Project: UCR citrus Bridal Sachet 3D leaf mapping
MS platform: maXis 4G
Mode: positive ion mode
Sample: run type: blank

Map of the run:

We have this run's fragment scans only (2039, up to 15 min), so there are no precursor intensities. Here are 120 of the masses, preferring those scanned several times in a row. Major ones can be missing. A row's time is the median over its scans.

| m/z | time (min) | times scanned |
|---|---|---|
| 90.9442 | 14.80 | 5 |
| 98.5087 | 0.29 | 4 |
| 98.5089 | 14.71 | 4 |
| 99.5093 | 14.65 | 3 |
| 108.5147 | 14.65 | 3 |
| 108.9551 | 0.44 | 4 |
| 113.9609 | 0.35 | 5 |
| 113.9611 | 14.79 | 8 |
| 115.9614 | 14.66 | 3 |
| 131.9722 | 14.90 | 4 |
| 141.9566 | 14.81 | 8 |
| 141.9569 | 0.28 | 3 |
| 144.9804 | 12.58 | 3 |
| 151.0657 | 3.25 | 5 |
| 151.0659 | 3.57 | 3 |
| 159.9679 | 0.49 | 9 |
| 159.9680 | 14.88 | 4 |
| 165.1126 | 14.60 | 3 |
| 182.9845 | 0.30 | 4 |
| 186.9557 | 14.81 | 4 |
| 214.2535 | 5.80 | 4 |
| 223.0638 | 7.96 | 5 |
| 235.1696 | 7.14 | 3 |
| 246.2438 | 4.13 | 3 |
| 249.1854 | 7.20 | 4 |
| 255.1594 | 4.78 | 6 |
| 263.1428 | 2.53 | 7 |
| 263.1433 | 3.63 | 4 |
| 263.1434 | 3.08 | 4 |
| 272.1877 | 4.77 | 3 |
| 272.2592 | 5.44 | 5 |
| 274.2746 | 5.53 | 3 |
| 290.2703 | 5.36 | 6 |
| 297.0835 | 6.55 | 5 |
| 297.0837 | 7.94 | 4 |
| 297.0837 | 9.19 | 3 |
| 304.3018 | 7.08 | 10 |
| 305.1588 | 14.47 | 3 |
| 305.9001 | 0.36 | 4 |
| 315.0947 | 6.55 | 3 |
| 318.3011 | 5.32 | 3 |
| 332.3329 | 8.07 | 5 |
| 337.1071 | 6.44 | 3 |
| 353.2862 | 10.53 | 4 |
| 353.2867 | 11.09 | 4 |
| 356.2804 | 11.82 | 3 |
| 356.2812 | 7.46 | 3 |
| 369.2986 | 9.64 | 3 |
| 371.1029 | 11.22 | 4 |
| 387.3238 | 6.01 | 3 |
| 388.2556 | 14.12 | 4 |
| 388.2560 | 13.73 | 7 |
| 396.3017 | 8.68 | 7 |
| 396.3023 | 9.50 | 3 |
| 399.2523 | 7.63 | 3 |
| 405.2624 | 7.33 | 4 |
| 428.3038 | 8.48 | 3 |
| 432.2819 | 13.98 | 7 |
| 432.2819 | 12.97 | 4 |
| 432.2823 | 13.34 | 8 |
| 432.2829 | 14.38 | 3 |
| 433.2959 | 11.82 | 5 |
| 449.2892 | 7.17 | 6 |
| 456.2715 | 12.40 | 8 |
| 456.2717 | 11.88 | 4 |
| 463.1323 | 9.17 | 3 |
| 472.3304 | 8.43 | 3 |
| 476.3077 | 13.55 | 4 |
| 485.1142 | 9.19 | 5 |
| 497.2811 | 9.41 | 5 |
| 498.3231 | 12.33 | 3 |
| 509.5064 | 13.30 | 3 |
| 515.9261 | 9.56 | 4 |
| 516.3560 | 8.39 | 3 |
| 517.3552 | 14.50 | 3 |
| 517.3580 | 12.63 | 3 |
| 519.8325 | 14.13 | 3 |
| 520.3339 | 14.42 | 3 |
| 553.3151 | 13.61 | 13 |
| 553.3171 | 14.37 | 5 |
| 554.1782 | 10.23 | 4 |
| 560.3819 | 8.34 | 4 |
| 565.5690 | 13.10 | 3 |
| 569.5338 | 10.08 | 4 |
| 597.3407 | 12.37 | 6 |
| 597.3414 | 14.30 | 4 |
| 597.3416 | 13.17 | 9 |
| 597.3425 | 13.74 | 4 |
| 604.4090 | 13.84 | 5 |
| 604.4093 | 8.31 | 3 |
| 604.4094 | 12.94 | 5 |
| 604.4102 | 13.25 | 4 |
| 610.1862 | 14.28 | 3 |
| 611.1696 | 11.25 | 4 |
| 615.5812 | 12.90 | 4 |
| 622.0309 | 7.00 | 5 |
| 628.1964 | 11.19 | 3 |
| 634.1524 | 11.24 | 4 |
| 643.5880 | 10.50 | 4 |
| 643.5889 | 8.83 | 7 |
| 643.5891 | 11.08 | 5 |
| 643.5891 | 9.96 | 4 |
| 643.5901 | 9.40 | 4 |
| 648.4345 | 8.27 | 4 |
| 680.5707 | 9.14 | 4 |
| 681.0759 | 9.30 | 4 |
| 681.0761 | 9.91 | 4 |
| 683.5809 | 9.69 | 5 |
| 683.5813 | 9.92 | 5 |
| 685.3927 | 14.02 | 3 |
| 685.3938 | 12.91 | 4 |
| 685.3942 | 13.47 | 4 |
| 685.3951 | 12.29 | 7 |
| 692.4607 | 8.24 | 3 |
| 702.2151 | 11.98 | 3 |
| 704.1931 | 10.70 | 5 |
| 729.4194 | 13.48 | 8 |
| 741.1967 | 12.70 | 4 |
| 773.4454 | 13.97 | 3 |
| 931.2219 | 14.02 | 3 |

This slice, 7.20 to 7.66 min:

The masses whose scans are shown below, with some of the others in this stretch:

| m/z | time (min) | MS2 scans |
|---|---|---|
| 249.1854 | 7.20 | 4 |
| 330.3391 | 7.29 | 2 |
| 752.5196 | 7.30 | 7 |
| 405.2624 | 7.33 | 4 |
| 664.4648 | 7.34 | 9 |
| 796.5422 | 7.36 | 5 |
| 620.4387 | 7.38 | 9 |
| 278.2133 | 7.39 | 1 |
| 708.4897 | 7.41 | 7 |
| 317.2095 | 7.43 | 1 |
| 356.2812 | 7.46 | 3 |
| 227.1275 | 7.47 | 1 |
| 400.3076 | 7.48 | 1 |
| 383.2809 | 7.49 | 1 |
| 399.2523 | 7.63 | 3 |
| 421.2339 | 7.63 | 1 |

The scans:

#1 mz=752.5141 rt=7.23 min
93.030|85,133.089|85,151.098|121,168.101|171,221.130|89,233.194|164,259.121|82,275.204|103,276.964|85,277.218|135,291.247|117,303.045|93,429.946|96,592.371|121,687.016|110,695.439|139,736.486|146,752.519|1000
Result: Tentative composition C38H74NO13+. This scan alone may not settle the call.

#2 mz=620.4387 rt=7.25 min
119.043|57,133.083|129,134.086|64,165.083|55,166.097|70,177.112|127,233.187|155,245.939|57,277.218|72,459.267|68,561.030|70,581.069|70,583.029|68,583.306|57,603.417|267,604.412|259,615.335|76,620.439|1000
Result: Tentative composition C32H62NO10+. This scan alone may not settle the call.

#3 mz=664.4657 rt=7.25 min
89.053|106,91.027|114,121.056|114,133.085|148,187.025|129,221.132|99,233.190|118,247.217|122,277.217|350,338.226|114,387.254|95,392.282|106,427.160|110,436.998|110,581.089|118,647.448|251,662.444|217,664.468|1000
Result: Ion formula C34H66NO11+; adduct and structure open. This scan alone may not settle the call.

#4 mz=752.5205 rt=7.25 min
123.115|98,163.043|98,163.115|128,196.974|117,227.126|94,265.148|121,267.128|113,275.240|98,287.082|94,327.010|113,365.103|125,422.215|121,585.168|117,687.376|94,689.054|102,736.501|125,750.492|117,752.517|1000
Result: Tentative composition C38H74NO13+. This scan alone may not settle the call.

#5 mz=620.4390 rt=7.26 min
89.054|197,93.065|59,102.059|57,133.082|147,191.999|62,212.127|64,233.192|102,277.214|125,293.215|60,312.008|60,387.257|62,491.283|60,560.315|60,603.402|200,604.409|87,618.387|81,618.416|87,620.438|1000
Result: Tentative composition C32H62NO10+. This scan alone may not settle the call.

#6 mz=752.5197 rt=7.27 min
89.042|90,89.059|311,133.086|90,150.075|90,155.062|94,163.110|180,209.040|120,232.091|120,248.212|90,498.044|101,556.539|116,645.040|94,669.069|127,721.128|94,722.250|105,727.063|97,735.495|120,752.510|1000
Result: Tentative composition C38H74NO13+. This scan alone may not settle the call.

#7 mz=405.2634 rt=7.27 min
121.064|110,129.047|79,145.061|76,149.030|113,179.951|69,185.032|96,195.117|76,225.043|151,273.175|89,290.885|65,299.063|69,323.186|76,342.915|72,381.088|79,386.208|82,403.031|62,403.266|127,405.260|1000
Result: Tentative composition C22H38NaO5+. Another ion of the same compound would help confirm this.

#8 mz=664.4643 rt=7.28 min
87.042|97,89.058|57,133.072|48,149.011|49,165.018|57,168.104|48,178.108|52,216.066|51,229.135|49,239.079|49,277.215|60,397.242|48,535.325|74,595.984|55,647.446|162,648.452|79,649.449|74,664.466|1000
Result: Ion formula C34H66NO11+; adduct and structure open. This scan alone may not settle the call.

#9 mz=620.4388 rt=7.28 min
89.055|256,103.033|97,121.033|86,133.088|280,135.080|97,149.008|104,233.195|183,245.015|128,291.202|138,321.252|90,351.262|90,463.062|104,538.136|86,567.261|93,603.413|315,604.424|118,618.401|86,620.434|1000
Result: Tentative composition C32H62NO10+. This scan alone may not settle the call.

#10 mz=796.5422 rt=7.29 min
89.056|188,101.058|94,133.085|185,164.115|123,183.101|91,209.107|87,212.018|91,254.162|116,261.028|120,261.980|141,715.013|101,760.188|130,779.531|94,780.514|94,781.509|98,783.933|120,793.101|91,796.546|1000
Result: Ion formula C40H78NO14+; adduct and structure open. This scan alone may not settle the call.
Peak formulas, by exact mass:
  796.546 C40H78NO14+ (precursor)
  780.514 C39H74NO14+ loss of CH4
  212.018 C8H6NO6+
  183.101 C10H15O3+
  101.058 C5H9O2+

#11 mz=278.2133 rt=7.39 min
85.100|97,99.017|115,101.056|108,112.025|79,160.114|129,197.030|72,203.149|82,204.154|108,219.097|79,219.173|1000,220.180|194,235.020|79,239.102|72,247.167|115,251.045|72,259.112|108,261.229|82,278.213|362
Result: Formula candidates: C17H28NO2+, score 0.16. Fragments with one fitting formula: 85.100 C6H13+.

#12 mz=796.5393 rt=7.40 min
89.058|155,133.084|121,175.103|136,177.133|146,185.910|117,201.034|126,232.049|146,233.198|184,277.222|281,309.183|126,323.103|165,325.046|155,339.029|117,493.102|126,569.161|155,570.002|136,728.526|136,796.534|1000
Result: Ion formula C40H78NO14+; adduct and structure open. This scan alone may not settle the call.

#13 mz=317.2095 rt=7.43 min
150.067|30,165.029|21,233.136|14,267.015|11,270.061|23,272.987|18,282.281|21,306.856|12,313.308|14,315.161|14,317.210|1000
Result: Tentative composition C18H30NaO3+. Another ion of the same compound would help confirm this.

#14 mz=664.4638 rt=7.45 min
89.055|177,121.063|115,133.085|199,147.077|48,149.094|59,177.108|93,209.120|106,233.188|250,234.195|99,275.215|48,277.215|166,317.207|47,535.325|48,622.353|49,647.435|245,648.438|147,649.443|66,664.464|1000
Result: Tentative composition C34H66NO11+.
Peak formulas, by exact mass:
  664.464 C34H66NO11+ (precursor)
  647.435 C34H63O11+ loss of NH3
  317.207 C20H29O3+
  277.215 C18H29O2+

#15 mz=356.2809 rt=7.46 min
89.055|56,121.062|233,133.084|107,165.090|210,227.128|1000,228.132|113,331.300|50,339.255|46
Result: Ion formula C20H38NO4+; adduct and structure open. This scan alone may not settle the call.
Peak formulas, by exact mass:
  339.255 C20H35O4+ loss of NH3
  227.128 C12H19O4+ loss of C8H19N
  165.090 C10H13O2+

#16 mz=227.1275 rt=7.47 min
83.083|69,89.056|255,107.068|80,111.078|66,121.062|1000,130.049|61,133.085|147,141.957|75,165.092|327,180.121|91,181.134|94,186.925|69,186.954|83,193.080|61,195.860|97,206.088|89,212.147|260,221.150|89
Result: Tentative composition C12H19O4+. Possibly formed in the source. Much of the strong signal is not assigned to this ion.

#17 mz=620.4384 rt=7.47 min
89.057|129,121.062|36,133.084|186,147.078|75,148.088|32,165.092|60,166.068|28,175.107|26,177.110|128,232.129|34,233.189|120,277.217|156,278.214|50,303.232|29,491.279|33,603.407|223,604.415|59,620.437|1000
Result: Ion C32H62NO10+, likely [M+NH4]+ of C32H58O10; structure open. Likely class: Phenol ethers.
Chance of each structure for C32H58O10 [M+NH4]+:
  CCCCCCCCc1ccc(OCCOCCOCCOCCOCCOCCOCCOCCOCCO)cc1, p=45%
  CC(C)CCCCCc1ccc(OCCOCCOCCOCCOCCOCCOCCOCCOCCO)cc1, p=11%
  not listed, p=44%
Peak formulas, by exact mass:
  620.437 C32H62NO10+ (precursor)
  603.407 C32H59O10+ loss of NH3
  491.279 C24H43O10+ loss of C8H19N
  303.232 C20H31O2+
  277.217 C18H29O2+
  147.078 C10H11O+

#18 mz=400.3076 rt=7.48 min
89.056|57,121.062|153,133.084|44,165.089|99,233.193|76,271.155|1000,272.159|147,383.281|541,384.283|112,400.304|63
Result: [M+NH4]+ of C22H38O5; best candidate, uncertain: Triton X-45(n=4), CC(C)(C)CC(C)(C)c1ccc(OCCOCCOCCOCCO)cc1. Likely class: Benzene and substituted derivatives.
Chance of each structure for C22H38O5 [M+NH4]+:
  Triton X-45(n=4), CC(C)(C)CC(C)(C)c1ccc(OCCOCCOCCOCCO)cc1, p=69%
  CCCCCC(C)(C)c1ccc(OCCOCCOCCOCCO)cc1, p=3%
  not listed, p=28%
Peak formulas, by exact mass:
  400.304 C22H42NO5+ (precursor)
  383.281 C22H39O5+ loss of NH3
  271.155 C14H23O5+ loss of C8H19N
  165.089 C10H13O2+

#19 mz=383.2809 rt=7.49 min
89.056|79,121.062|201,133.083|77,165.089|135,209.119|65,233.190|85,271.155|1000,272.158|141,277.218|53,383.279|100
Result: Tentatively Triton X-45(n=4), CC(C)(C)CC(C)(C)c1ccc(OCCOCCOCCOCCO)cc1 or a related isomer (C22H38O5, [M+H]+). Likely class: Benzene and substituted derivatives.
Chance of each structure for C22H38O5 [M+H]+:
  Triton X-45(n=4), CC(C)(C)CC(C)(C)c1ccc(OCCOCCOCCOCCO)cc1, p=44%
  CCCCCC(C)(C)c1ccc(OCCOCCOCCOCCO)cc1, p=4%
  not listed, p=52%
Peak formulas, by exact mass:
  383.279 C22H39O5+ (precursor)
  277.218 C18H29O2+ loss of C4H10O3
  271.155 C14H23O5+ loss of C8H16
  165.089 C10H13O2+

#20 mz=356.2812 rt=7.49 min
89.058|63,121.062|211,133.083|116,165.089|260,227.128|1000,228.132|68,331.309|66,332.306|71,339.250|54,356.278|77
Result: Ion formula C20H38NO4+; adduct and structure open. This scan alone may not settle the call.
Peak formulas, by exact mass:
  356.278 C20H38NO4+ (precursor)
  339.250 C20H35O4+ loss of NH3
  227.128 C12H19O4+ loss of C8H19N
  165.089 C10H13O2+

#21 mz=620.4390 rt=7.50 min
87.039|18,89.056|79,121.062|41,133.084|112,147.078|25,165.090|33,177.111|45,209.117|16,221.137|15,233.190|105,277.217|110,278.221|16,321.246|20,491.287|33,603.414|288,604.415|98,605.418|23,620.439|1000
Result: [M+NH4]+ of C32H58O10; best candidate, uncertain: Igepal CA, CC(C)(C)CC(C)(C)c1ccc(OCCOCCOCCOCCOCCOCCOCCOCCOCCO)cc1. Likely class: Benzene and substituted derivatives.
Chance of each structure for C32H58O10 [M+NH4]+:
  Igepal CA, CC(C)(C)CC(C)(C)c1ccc(OCCOCCOCCOCCOCCOCCOCCOCCOCCO)cc1, p=59%
  CCCCCCCCc1ccc(OCCOCCOCCOCCOCCOCCOCCOCCOCCO)cc1, p=13%
  not listed, p=28%
Peak formulas, by exact mass:
  620.439 C32H62NO10+ (precursor)
  603.414 C32H59O10+ loss of NH3
  491.287 C24H43O10+ loss of C8H19N
  277.217 C18H29O2+
  221.137 C10H21O5+
  209.117 C12H17O3+
  165.090 C10H13O2+
  147.078 C10H11O+

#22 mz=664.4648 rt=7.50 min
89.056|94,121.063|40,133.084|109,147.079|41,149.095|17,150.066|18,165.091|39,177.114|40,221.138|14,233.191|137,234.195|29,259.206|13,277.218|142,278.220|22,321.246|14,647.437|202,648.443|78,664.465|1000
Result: [M+NH4]+ of C34H62O11; best candidate, uncertain: Oxtoxynol-10, CC(C)(C)CC(C)(C)c1ccc(OCCOCCOCCOCCOCCOCCOCCOCCOCCOCCO)cc1. Likely class: Benzene and substituted derivatives.
Chance of each structure for C34H62O11 [M+NH4]+:
  Oxtoxynol-10, CC(C)(C)CC(C)(C)c1ccc(OCCOCCOCCOCCOCCOCCOCCOCCOCCOCCO)cc1, p=60%
  CCCCCCCCc1ccc(OCCOCCOCCOCCOCCOCCOCCOCCOCCOCCO)cc1, p=10%
  CCCCCC(C)(C)c1ccc(OCCOCCOCCOCCOCCOCCOCCOCCOCCOCCO)cc1, p=4%
  not listed, p=26%
Peak formulas, by exact mass:
  664.465 C34H66NO11+ (precursor)
  647.437 C34H63O11+ loss of NH3
  277.218 C18H29O2+
  259.206 C18H27O+
  221.138 C10H21O5+
  165.091 C10H13O2+
  149.095 C10H13O+
  147.079 C10H11O+

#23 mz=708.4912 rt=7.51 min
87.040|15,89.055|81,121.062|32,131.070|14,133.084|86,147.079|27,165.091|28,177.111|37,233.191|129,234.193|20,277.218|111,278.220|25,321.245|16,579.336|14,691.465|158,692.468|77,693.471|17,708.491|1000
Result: [M+NH4]+ of C36H66O12; best candidate, uncertain: Octoxynol-11, CC(C)(C)CC(C)(C)c1ccc(OCCOCCOCCOCCOCCOCCOCCOCCOCCOCCOCCO)cc1.
Chance of each structure for C36H66O12 [M+NH4]+:
  Octoxynol-11, CC(C)(C)CC(C)(C)c1ccc(OCCOCCOCCOCCOCCOCCOCCOCCOCCOCCOCCO)cc1, p=52%
  CCCCCCCCc1ccc(OCCOCCOCCOCCOCCOCCOCCOCCOCCOCCOCCO)cc1, p=11%
  not listed, p=37%
Peak formulas, by exact mass:
  708.491 C36H70NO12+ (precursor)
  691.465 C36H67O12+ loss of NH3
  579.336 C28H51O12+ loss of C8H19N
  277.218 C18H29O2+
  165.091 C10H13O2+
  147.079 C10H11O+
  131.070 C6H11O3+

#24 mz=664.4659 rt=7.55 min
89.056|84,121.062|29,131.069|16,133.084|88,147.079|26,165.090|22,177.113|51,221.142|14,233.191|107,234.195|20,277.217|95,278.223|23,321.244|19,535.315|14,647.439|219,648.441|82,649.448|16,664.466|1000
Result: [M+NH4]+ of C34H62O11; best candidate, uncertain: Oxtoxynol-10, CC(C)(C)CC(C)(C)c1ccc(OCCOCCOCCOCCOCCOCCOCCOCCOCCOCCO)cc1. Likely class: Benzene and substituted derivatives.
Chance of each structure for C34H62O11 [M+NH4]+:
  Oxtoxynol-10, CC(C)(C)CC(C)(C)c1ccc(OCCOCCOCCOCCOCCOCCOCCOCCOCCOCCO)cc1, p=60%
  CCCCCCCCc1ccc(OCCOCCOCCOCCOCCOCCOCCOCCOCCOCCO)cc1, p=10%
  CCCCCC(C)(C)c1ccc(OCCOCCOCCOCCOCCOCCOCCOCCOCCOCCO)cc1, p=4%
  not listed, p=26%
Peak formulas, by exact mass:
  664.466 C34H66NO11+ (precursor)
  647.439 C34H63O11+ loss of NH3
  277.217 C18H29O2+
  165.090 C10H13O2+
  147.079 C10H11O+
  131.069 C6H11O3+

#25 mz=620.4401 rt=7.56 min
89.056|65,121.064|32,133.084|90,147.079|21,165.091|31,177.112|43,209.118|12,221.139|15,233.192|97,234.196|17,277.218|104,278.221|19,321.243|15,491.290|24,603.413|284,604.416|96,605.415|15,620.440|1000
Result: [M+NH4]+ of C32H58O10; best candidate, uncertain: Igepal CA, CC(C)(C)CC(C)(C)c1ccc(OCCOCCOCCOCCOCCOCCOCCOCCOCCO)cc1.
Chance of each structure for C32H58O10 [M+NH4]+:
  Igepal CA, CC(C)(C)CC(C)(C)c1ccc(OCCOCCOCCOCCOCCOCCOCCOCCOCCO)cc1, p=60%
  CCCCCCCCc1ccc(OCCOCCOCCOCCOCCOCCOCCOCCOCCO)cc1, p=13%
  not listed, p=27%
Peak formulas, by exact mass:
  620.440 C32H62NO10+ (precursor)
  603.413 C32H59O10+ loss of NH3
  277.218 C18H29O2+
  221.139 C10H21O5+
  209.118 C12H17O3+
  165.091 C10H13O2+
  147.079 C10H11O+

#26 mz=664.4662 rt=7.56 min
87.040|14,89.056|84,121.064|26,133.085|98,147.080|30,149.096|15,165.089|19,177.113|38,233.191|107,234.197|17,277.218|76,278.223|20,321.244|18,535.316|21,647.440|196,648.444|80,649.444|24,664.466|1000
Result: [M+NH4]+ of C34H62O11; best candidate, uncertain: Oxtoxynol-10, CC(C)(C)CC(C)(C)c1ccc(OCCOCCOCCOCCOCCOCCOCCOCCOCCOCCO)cc1. Likely class: Benzene and substituted derivatives.
Chance of each structure for C34H62O11 [M+NH4]+:
  Oxtoxynol-10, CC(C)(C)CC(C)(C)c1ccc(OCCOCCOCCOCCOCCOCCOCCOCCOCCOCCO)cc1, p=60%
  CCCCCCCCc1ccc(OCCOCCOCCOCCOCCOCCOCCOCCOCCOCCO)cc1, p=10%
  CCCCCC(C)(C)c1ccc(OCCOCCOCCOCCOCCOCCOCCOCCOCCOCCO)cc1, p=4%
  not listed, p=26%
Peak formulas, by exact mass:
  664.466 C34H66NO11+ (precursor)
  647.440 C34H63O11+ loss of NH3
  277.218 C18H29O2+
  149.096 C10H13O+
  147.080 C10H11O+

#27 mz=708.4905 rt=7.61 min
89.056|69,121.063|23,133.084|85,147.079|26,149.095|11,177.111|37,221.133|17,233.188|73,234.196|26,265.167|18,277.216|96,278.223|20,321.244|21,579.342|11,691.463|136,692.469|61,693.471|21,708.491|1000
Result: [M+NH4]+ of C36H66O12; best candidate, uncertain: Octoxynol-11, CC(C)(C)CC(C)(C)c1ccc(OCCOCCOCCOCCOCCOCCOCCOCCOCCOCCOCCO)cc1.
Chance of each structure for C36H66O12 [M+NH4]+:
  Octoxynol-11, CC(C)(C)CC(C)(C)c1ccc(OCCOCCOCCOCCOCCOCCOCCOCCOCCOCCOCCO)cc1, p=51%
  CCCCCCCCc1ccc(OCCOCCOCCOCCOCCOCCOCCOCCOCCOCCOCCO)cc1, p=11%
  not listed, p=38%
Peak formulas, by exact mass:
  708.491 C36H70NO12+ (precursor)
  691.463 C36H67O12+ loss of NH3
  277.216 C18H29O2+
  221.133 C17H17+
  149.095 C10H13O+
  147.079 C10H11O+

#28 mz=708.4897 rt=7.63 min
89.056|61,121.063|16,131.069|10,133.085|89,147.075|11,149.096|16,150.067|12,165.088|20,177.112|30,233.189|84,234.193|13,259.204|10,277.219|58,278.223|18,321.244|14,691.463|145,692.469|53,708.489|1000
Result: [M+NH4]+ of C36H66O12; best candidate, uncertain: Octoxynol-11, CC(C)(C)CC(C)(C)c1ccc(OCCOCCOCCOCCOCCOCCOCCOCCOCCOCCOCCO)cc1.
Chance of each structure for C36H66O12 [M+NH4]+:
  Octoxynol-11, CC(C)(C)CC(C)(C)c1ccc(OCCOCCOCCOCCOCCOCCOCCOCCOCCOCCOCCO)cc1, p=51%
  CCCCCCCCc1ccc(OCCOCCOCCOCCOCCOCCOCCOCCOCCOCCOCCO)cc1, p=11%
  not listed, p=38%
Peak formulas, by exact mass:
  708.489 C36H70NO12+ (precursor)
  691.463 C36H67O12+ loss of NH3
  259.204 C18H27O+
  149.096 C10H13O+
  131.069 C6H11O3+

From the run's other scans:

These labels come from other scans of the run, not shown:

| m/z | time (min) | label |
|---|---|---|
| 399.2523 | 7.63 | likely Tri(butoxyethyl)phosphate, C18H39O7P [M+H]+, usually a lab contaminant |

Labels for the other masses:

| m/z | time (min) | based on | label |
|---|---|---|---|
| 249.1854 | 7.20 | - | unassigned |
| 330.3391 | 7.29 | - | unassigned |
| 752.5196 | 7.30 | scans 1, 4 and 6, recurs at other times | tentatively C38H74NO13+ (perhaps background, or a peak's tail) |
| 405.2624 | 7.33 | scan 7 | tentatively C22H38NaO5+ |
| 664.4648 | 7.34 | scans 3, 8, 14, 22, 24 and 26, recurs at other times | tentatively Oxtoxynol-10, C34H62O11 [M+NH4]+, usually a lab contaminant (perhaps background, or a peak's tail) |
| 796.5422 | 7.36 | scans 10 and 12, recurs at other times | probably C40H78NO14+ (perhaps background, or a peak's tail) |
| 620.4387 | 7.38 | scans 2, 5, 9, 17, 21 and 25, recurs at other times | tentatively Igepal CA, C32H58O10 [M+NH4]+, usually a lab contaminant (perhaps background, or a peak's tail) |
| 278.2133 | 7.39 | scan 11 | unassigned |
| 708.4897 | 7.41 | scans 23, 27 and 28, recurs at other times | tentatively Octoxynol-11, C36H66O12 [M+NH4]+, usually a lab contaminant (perhaps background, or a peak's tail) |
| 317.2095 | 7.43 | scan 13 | tentatively C18H30NaO3+ |
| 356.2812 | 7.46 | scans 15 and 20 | probably C20H38NO4+ |
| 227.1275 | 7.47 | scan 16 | tentatively C12H19O4+ (the spectrum may be mixed) |
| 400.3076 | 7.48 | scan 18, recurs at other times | tentatively Triton X-45(n=4), C22H38O5 [M+NH4]+, usually a lab contaminant (perhaps background, or a peak's tail) |
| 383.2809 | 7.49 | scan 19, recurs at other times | tentatively Triton X-45(n=4) or an isomer, C22H38O5 [M+H]+, usually a lab contaminant (perhaps background, or a peak's tail) |
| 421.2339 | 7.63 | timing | probably [M+Na]+ of the molecule that gives 399.2523 (likely Tri(butoxyethyl)phosphate), usually a lab contaminant |

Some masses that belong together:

- At 7.63 min, 2 masses probably come from one molecule, likely Tri(butoxyethyl)phosphate (C18H39O7P), usually a lab contaminant: 399.2523 [M+H]+ and 421.2339 [M+Na]+.